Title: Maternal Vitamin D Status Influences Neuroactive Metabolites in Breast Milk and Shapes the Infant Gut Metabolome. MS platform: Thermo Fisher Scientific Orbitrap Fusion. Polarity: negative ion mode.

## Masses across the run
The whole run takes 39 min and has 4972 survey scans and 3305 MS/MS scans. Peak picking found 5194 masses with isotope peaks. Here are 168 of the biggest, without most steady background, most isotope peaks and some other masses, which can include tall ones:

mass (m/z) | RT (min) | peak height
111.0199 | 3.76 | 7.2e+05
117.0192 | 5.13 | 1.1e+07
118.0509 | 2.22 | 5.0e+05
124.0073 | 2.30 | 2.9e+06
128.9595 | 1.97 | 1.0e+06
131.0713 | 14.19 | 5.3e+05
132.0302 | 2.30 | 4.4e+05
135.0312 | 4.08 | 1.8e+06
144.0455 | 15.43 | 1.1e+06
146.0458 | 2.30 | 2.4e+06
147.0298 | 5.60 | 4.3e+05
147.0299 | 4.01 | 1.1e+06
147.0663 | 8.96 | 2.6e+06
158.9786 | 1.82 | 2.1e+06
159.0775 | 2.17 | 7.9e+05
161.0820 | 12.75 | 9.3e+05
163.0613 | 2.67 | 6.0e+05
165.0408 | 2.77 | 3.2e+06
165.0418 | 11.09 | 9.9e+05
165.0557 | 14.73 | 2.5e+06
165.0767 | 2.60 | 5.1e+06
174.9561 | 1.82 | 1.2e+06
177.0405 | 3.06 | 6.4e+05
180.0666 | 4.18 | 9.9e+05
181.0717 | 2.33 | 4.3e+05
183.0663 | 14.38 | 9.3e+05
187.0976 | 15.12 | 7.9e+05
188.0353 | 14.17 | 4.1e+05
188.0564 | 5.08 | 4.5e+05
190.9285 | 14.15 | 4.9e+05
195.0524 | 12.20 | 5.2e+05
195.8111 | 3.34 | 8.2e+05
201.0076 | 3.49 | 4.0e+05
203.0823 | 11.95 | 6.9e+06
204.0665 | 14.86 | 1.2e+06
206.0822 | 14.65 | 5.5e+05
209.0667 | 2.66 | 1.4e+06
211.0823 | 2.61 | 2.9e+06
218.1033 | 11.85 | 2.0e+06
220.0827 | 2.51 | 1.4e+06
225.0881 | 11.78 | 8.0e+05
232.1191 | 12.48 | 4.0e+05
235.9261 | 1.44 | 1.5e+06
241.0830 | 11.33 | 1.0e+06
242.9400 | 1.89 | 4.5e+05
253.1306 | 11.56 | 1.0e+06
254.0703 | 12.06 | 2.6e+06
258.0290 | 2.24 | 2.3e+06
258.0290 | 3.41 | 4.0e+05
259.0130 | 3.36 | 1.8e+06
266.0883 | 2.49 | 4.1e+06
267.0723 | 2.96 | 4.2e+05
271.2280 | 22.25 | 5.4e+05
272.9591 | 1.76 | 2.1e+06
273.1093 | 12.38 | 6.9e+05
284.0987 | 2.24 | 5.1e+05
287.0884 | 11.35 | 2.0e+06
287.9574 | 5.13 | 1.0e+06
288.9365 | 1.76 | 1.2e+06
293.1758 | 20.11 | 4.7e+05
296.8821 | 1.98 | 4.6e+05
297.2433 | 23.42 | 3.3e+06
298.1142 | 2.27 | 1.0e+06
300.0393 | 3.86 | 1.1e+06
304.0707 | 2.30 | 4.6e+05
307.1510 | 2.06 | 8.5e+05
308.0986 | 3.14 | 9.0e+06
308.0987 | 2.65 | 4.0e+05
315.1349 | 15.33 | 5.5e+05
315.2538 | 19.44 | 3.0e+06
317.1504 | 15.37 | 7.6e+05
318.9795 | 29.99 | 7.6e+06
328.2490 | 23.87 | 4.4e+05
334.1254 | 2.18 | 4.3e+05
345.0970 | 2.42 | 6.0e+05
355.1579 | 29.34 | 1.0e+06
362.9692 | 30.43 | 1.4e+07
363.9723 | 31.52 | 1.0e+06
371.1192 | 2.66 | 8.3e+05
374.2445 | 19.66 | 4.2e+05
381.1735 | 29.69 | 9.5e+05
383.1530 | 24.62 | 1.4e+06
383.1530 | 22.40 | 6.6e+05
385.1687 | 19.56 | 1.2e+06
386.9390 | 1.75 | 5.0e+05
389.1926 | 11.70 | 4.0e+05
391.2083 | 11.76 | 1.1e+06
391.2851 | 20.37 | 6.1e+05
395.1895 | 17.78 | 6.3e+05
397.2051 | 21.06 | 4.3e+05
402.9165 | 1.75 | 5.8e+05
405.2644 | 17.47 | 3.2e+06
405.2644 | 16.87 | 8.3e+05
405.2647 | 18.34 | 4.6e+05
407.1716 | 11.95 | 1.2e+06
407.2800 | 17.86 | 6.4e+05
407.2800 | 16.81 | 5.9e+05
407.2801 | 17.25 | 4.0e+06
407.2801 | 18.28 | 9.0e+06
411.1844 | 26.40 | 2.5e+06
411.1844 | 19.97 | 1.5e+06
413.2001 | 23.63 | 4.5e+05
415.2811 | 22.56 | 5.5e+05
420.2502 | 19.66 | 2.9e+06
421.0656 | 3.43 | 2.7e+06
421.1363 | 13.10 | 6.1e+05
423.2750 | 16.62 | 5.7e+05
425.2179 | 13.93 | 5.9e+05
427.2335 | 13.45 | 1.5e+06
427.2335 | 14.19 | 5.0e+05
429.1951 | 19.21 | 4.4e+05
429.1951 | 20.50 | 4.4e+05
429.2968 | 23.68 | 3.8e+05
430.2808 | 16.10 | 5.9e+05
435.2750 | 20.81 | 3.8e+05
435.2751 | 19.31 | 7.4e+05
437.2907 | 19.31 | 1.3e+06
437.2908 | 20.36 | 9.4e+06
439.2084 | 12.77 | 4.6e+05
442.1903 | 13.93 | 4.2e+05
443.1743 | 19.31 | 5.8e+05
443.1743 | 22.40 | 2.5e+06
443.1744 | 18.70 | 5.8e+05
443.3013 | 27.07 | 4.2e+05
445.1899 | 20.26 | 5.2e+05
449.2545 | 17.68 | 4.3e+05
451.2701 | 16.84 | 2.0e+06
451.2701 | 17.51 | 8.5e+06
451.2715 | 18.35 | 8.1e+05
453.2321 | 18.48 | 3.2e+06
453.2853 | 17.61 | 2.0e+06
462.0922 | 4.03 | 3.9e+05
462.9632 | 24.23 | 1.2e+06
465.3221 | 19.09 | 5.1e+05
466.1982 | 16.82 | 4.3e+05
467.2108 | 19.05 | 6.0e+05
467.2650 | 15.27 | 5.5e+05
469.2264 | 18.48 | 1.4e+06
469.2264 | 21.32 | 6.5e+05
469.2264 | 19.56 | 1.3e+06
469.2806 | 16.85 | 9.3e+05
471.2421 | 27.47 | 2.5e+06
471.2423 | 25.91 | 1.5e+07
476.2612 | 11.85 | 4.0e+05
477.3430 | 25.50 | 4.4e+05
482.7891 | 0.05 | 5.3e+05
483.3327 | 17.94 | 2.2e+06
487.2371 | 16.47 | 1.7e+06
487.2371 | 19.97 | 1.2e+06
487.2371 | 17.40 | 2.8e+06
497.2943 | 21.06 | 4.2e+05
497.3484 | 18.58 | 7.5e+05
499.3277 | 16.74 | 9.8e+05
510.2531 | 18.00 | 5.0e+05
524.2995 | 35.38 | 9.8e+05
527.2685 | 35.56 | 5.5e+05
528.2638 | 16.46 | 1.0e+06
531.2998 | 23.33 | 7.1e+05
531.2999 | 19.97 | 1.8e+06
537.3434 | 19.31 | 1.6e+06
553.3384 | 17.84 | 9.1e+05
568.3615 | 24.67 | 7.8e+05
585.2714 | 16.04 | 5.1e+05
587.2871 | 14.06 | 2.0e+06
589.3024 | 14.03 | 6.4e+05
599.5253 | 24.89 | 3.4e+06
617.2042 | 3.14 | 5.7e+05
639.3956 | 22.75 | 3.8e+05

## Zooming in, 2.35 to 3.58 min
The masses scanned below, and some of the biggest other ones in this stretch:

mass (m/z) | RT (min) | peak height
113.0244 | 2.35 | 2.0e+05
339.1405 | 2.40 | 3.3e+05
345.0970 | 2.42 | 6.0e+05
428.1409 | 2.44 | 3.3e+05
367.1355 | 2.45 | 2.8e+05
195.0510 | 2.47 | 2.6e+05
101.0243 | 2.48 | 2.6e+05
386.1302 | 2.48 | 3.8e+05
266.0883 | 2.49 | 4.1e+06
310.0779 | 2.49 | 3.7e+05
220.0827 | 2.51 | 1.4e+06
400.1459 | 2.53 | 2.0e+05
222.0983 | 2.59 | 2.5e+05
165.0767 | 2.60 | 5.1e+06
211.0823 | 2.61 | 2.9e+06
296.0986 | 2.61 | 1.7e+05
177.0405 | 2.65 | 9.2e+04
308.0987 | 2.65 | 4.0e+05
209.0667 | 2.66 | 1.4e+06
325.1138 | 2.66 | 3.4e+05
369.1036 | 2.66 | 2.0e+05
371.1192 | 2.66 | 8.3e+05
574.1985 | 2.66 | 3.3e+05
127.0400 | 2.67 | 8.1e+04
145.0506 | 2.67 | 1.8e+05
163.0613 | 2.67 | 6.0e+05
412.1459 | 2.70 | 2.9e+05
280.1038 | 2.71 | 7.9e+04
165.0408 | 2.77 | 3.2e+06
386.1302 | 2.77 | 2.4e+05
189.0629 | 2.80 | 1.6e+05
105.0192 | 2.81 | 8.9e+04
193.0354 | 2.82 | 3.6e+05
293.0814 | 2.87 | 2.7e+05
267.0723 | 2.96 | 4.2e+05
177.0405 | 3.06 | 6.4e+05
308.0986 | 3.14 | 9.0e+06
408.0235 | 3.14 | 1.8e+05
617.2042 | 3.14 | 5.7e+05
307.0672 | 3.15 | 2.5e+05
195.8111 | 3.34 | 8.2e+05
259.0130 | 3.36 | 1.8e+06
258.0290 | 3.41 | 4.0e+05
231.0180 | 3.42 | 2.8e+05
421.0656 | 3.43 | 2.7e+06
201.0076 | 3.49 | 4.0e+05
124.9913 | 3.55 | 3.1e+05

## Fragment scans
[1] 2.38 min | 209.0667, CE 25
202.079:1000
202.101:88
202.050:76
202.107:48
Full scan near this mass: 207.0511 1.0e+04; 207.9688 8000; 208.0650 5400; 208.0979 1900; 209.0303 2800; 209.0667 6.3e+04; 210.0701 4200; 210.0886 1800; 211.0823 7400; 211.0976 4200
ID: The ion is C7H13O7-. Much of the strong signal is not assigned to this ion.

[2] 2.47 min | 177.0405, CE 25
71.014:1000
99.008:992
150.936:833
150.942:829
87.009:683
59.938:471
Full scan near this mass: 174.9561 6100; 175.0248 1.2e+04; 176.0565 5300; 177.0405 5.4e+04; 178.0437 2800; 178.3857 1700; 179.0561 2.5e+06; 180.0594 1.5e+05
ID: Assigned product ions: 99.008 C4H3O3-, 71.014 C3H3O2-. The ion is C6H9O6-. (p = 1.00)

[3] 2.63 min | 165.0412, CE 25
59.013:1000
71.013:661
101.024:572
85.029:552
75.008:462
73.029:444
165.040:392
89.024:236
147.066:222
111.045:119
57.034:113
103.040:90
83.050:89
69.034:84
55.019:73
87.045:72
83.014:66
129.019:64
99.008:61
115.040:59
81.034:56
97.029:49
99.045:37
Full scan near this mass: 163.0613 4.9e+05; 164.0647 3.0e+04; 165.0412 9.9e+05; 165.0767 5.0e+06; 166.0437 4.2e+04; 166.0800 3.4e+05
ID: Neutral losses: CH2O2 + H2O to 101.024. Peaks explained: 71.013 C3H3O2-, 59.013 C2H3O2-. Best ion formula, uncertain: C5H9O6-. (p = 0.76) The spectrum may be mixed.

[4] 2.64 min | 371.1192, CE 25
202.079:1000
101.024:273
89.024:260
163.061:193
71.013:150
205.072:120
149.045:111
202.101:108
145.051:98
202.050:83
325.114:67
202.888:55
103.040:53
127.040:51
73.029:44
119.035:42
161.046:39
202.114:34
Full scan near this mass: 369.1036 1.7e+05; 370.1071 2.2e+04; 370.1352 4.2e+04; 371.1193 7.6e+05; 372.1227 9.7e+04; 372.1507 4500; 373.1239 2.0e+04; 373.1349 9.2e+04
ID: Peaks explained: 163.061 C6H11O5-, 101.024 C4H5O3-, 89.024 C3H5O3-. The ion is C13H23O12-.

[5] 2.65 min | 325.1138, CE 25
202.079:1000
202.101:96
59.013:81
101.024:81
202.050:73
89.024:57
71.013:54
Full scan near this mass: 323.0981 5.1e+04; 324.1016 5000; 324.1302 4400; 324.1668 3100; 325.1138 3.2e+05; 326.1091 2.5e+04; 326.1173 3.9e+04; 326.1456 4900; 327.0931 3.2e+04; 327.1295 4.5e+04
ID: The ion is C12H21O10-. This ion alone may not settle the call. Much of the strong signal is not assigned to this ion.

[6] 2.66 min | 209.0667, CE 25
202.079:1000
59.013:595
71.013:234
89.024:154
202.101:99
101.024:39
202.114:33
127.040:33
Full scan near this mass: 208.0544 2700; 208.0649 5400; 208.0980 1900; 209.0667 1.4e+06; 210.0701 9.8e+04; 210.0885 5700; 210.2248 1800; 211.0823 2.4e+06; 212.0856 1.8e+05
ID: Fragment formulas: 71.013 C3H3O2-, 59.013 C2H3O2-. The ion is C7H13O7-. Much of the strong signal is not assigned to this ion.

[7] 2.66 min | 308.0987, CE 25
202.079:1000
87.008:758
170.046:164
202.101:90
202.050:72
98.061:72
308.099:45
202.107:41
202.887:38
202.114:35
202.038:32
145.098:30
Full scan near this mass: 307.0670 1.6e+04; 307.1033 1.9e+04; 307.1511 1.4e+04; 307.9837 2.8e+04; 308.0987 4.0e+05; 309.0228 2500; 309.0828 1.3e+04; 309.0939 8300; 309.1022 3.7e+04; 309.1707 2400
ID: Assigned product ions: 170.046 C7H8NO4-, 98.061 C5H8NO-, 87.008 C3H3O3-. The ion is C11H18NO9-. Much of the strong signal is not assigned to this ion.

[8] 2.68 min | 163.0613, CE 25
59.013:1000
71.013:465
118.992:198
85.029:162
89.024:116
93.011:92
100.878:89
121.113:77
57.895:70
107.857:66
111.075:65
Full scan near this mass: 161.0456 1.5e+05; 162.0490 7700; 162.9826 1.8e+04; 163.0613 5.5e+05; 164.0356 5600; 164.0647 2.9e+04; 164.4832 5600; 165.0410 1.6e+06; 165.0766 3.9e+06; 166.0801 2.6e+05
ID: The ion is C6H11O5-. (p = 1.00)

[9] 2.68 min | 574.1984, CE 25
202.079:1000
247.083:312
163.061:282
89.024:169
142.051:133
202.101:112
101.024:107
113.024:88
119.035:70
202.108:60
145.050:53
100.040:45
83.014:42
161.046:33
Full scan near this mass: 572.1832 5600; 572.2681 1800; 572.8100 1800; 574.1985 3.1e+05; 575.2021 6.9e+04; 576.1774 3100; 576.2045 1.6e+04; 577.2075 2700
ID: Assigned ions: 247.083 C10H15O7-, 163.061 C6H11O5-, 142.051 C6H8NO3-, 89.024 C3H5O3-. Ion C21H36NO17-, likely [M+HCOO]- of C20H35NO15; structure open. (p = 0.80).
Chance of each structure for C20H35NO15 [M+HCOO]-:
globo-H, CC(=O)NC1C(O)OC(CO)C(O)C1OC1OC(CO)C(O)C(O)C1OC1OC(C)C(O)C(O)C1O 0.16
other 0.84

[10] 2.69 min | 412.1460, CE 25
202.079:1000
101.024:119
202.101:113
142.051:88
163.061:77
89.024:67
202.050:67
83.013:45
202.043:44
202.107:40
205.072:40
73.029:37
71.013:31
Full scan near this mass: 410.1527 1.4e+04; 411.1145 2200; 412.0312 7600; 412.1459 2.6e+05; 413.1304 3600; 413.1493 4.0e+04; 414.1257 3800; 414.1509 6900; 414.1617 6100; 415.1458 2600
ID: Unassigned.

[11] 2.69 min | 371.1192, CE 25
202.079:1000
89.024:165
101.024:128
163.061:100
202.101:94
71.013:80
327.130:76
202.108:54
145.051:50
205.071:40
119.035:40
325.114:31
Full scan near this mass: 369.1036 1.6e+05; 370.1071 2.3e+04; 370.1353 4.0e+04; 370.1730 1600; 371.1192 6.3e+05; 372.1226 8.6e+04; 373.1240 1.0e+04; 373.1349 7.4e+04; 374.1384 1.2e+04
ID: The ion is C13H23O12-. Much of the strong signal is not assigned to this ion.

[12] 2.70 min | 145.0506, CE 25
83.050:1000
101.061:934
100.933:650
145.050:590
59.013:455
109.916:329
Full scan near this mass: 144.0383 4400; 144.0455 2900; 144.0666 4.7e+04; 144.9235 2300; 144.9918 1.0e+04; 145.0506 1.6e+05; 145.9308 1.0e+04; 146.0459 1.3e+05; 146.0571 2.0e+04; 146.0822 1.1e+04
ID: Assigned product ions: 101.061 C5H9O2-, 83.050 C5H7O-, 59.013 C2H3O2-. The ion is C6H9O4-. (p = 1.00)

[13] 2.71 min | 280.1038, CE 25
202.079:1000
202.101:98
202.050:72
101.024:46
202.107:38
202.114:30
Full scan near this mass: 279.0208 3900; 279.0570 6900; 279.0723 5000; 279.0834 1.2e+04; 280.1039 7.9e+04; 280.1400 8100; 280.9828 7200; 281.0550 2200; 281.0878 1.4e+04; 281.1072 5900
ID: The ion is C10H18NO8-. This ion alone may not settle the call. Much of the strong signal is not assigned to this ion.

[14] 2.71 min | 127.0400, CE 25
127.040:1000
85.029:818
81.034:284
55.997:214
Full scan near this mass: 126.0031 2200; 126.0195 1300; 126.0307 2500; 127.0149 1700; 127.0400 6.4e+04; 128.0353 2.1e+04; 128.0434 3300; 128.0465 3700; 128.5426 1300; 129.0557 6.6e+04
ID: The ion is C6H7O3-. (p = 0.99)

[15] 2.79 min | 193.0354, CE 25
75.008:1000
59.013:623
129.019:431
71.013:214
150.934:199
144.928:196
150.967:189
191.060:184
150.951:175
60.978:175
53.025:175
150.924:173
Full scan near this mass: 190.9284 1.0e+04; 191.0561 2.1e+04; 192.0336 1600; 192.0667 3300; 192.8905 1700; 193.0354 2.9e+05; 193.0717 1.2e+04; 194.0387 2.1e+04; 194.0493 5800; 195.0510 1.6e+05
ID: Fragments: 129.019 C5H5O4-, 75.008 C2H3O3-, 59.013 C2H3O2-. Ion C6H9O7-, likely [M-H]- of C6H10O7; structure open. (p = 0.96).
Chance of each structure for C6H10O7 [M-H]-:
3-dehydro-gulonate, O=C(O)C(O)C(=O)C(O)C(O)CO 0.16
5-Keto-D-gluconate, O=C(O)C(O)C(O)C(O)C(=O)CO 0.12
2,3,4,5-tetrahydroxy-6-oxohexanoic acid, O=CC(O)C(O)C(O)C(O)C(=O)O 0.08
other 0.64

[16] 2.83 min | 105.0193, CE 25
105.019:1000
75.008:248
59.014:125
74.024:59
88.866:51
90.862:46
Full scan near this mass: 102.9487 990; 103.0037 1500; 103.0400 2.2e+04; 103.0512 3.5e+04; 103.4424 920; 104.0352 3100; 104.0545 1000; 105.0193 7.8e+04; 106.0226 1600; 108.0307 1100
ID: Peaks explained: 75.008 C2H3O3-, 59.014 C2H3O2-. The ion is C3H5O4-. (p = 1.00)

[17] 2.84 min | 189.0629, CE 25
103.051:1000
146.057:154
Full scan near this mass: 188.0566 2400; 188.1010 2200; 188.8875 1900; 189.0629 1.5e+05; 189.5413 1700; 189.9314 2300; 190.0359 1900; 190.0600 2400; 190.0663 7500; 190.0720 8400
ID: Peaks explained: 146.057 C4H8N3O3-, 103.051 C3H7N2O2-. Ion C5H9N4O4-, likely [M-H]- of C5H10N4O4; structure open. (p = 0.73)

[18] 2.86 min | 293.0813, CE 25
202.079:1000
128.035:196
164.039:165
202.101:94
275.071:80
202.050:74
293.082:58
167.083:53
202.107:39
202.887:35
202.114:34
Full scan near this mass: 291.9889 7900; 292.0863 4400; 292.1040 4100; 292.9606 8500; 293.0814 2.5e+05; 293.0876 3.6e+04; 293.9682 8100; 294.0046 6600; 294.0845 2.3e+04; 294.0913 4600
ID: Neutral losses: C5H7NO3 to 164.039. Ranked ion formulas (unconfirmed): C18H13O4- 0.42.

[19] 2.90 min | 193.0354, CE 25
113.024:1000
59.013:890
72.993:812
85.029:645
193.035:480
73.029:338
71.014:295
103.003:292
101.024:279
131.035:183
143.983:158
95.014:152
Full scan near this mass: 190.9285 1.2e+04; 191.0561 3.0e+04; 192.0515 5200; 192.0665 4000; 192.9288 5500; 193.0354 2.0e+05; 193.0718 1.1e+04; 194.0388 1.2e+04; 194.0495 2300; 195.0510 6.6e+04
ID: Assigned ions: 113.024 C5H5O3-, 59.013 C2H3O2-. [M-H]- of C6H10O7; a weak lead is 2,3,4,5-tetrahydroxy-6-oxohexanoic acid, O=CC(O)C(O)C(O)C(O)C(=O)O or something close to it. (p = 0.63) Likely class: Organooxygen compounds.

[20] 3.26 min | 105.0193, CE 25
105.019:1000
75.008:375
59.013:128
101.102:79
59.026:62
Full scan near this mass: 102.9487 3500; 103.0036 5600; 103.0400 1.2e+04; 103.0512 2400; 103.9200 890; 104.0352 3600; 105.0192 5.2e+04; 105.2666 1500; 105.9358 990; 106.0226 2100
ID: Assigned product ions: 75.008 C2H3O3-, 59.013 C2H3O2-. The ion is C3H5O4-. (p = 1.00)

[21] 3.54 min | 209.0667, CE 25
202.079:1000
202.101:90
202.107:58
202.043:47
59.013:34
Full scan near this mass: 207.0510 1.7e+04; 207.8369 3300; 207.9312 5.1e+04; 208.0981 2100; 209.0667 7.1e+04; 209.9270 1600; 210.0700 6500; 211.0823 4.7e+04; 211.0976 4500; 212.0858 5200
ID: The ion is C7H13O7-. Much of the strong signal is not assigned to this ion.

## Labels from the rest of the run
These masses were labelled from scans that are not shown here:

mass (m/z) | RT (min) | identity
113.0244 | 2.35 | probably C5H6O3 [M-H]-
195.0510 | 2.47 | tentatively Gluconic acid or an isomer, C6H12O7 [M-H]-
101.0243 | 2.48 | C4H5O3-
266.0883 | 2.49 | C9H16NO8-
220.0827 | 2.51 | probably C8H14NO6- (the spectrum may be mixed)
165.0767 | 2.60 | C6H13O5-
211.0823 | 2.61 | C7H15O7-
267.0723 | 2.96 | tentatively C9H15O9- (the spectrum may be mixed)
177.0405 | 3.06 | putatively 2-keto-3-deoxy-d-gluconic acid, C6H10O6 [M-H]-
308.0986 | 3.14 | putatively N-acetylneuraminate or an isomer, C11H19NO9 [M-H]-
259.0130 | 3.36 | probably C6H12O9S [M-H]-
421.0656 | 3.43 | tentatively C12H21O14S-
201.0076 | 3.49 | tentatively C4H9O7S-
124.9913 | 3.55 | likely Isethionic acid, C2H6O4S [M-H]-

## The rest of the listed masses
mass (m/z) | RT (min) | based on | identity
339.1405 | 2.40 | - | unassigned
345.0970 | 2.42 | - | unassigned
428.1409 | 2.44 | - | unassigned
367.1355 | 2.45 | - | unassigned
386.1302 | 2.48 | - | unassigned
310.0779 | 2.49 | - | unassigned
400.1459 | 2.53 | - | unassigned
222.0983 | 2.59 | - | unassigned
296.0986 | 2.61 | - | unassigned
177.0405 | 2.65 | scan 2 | C6H9O6-
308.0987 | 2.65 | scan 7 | probably C11H18NO9- (the spectrum may be mixed)
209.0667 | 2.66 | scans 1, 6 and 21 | probably C7H13O7- (the spectrum may be mixed)
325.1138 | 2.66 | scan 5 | probably C12H21O10- (the spectrum may be mixed)
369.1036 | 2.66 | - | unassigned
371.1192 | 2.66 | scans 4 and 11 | probably C13H23O12-
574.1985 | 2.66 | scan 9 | probably C20H35NO15 [M+HCOO]-
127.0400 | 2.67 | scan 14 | C6H7O3-
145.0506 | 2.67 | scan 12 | C6H9O4-
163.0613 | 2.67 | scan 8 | C6H11O5-
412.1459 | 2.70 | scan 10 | unassigned
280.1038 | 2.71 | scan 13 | probably C10H18NO8- (the spectrum may be mixed)
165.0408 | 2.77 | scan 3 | tentatively C5H9O6- (the spectrum may be mixed)
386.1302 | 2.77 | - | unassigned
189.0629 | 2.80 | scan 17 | probably C5H10N4O4 [M-H]-
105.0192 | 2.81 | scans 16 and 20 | C3H5O4-
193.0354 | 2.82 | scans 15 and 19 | tentatively 2,3,4,5-tetrahydroxy-6-oxohexanoic acid or an isomer, C6H10O7 [M-H]-
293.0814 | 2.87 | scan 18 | unassigned
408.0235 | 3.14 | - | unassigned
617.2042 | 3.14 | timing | probably [2M-H]- of the molecule that gives 308.0986 (putatively N-acetylneuraminate or an isomer)
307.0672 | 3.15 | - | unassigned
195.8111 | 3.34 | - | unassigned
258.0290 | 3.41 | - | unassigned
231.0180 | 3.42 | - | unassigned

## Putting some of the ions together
- At 3.14 min, 2 masses probably come from one molecule, putatively N-acetylneuraminate or an isomer (C11H19NO9): 308.0986 [M-H]- and 617.2042 [2M-H]-.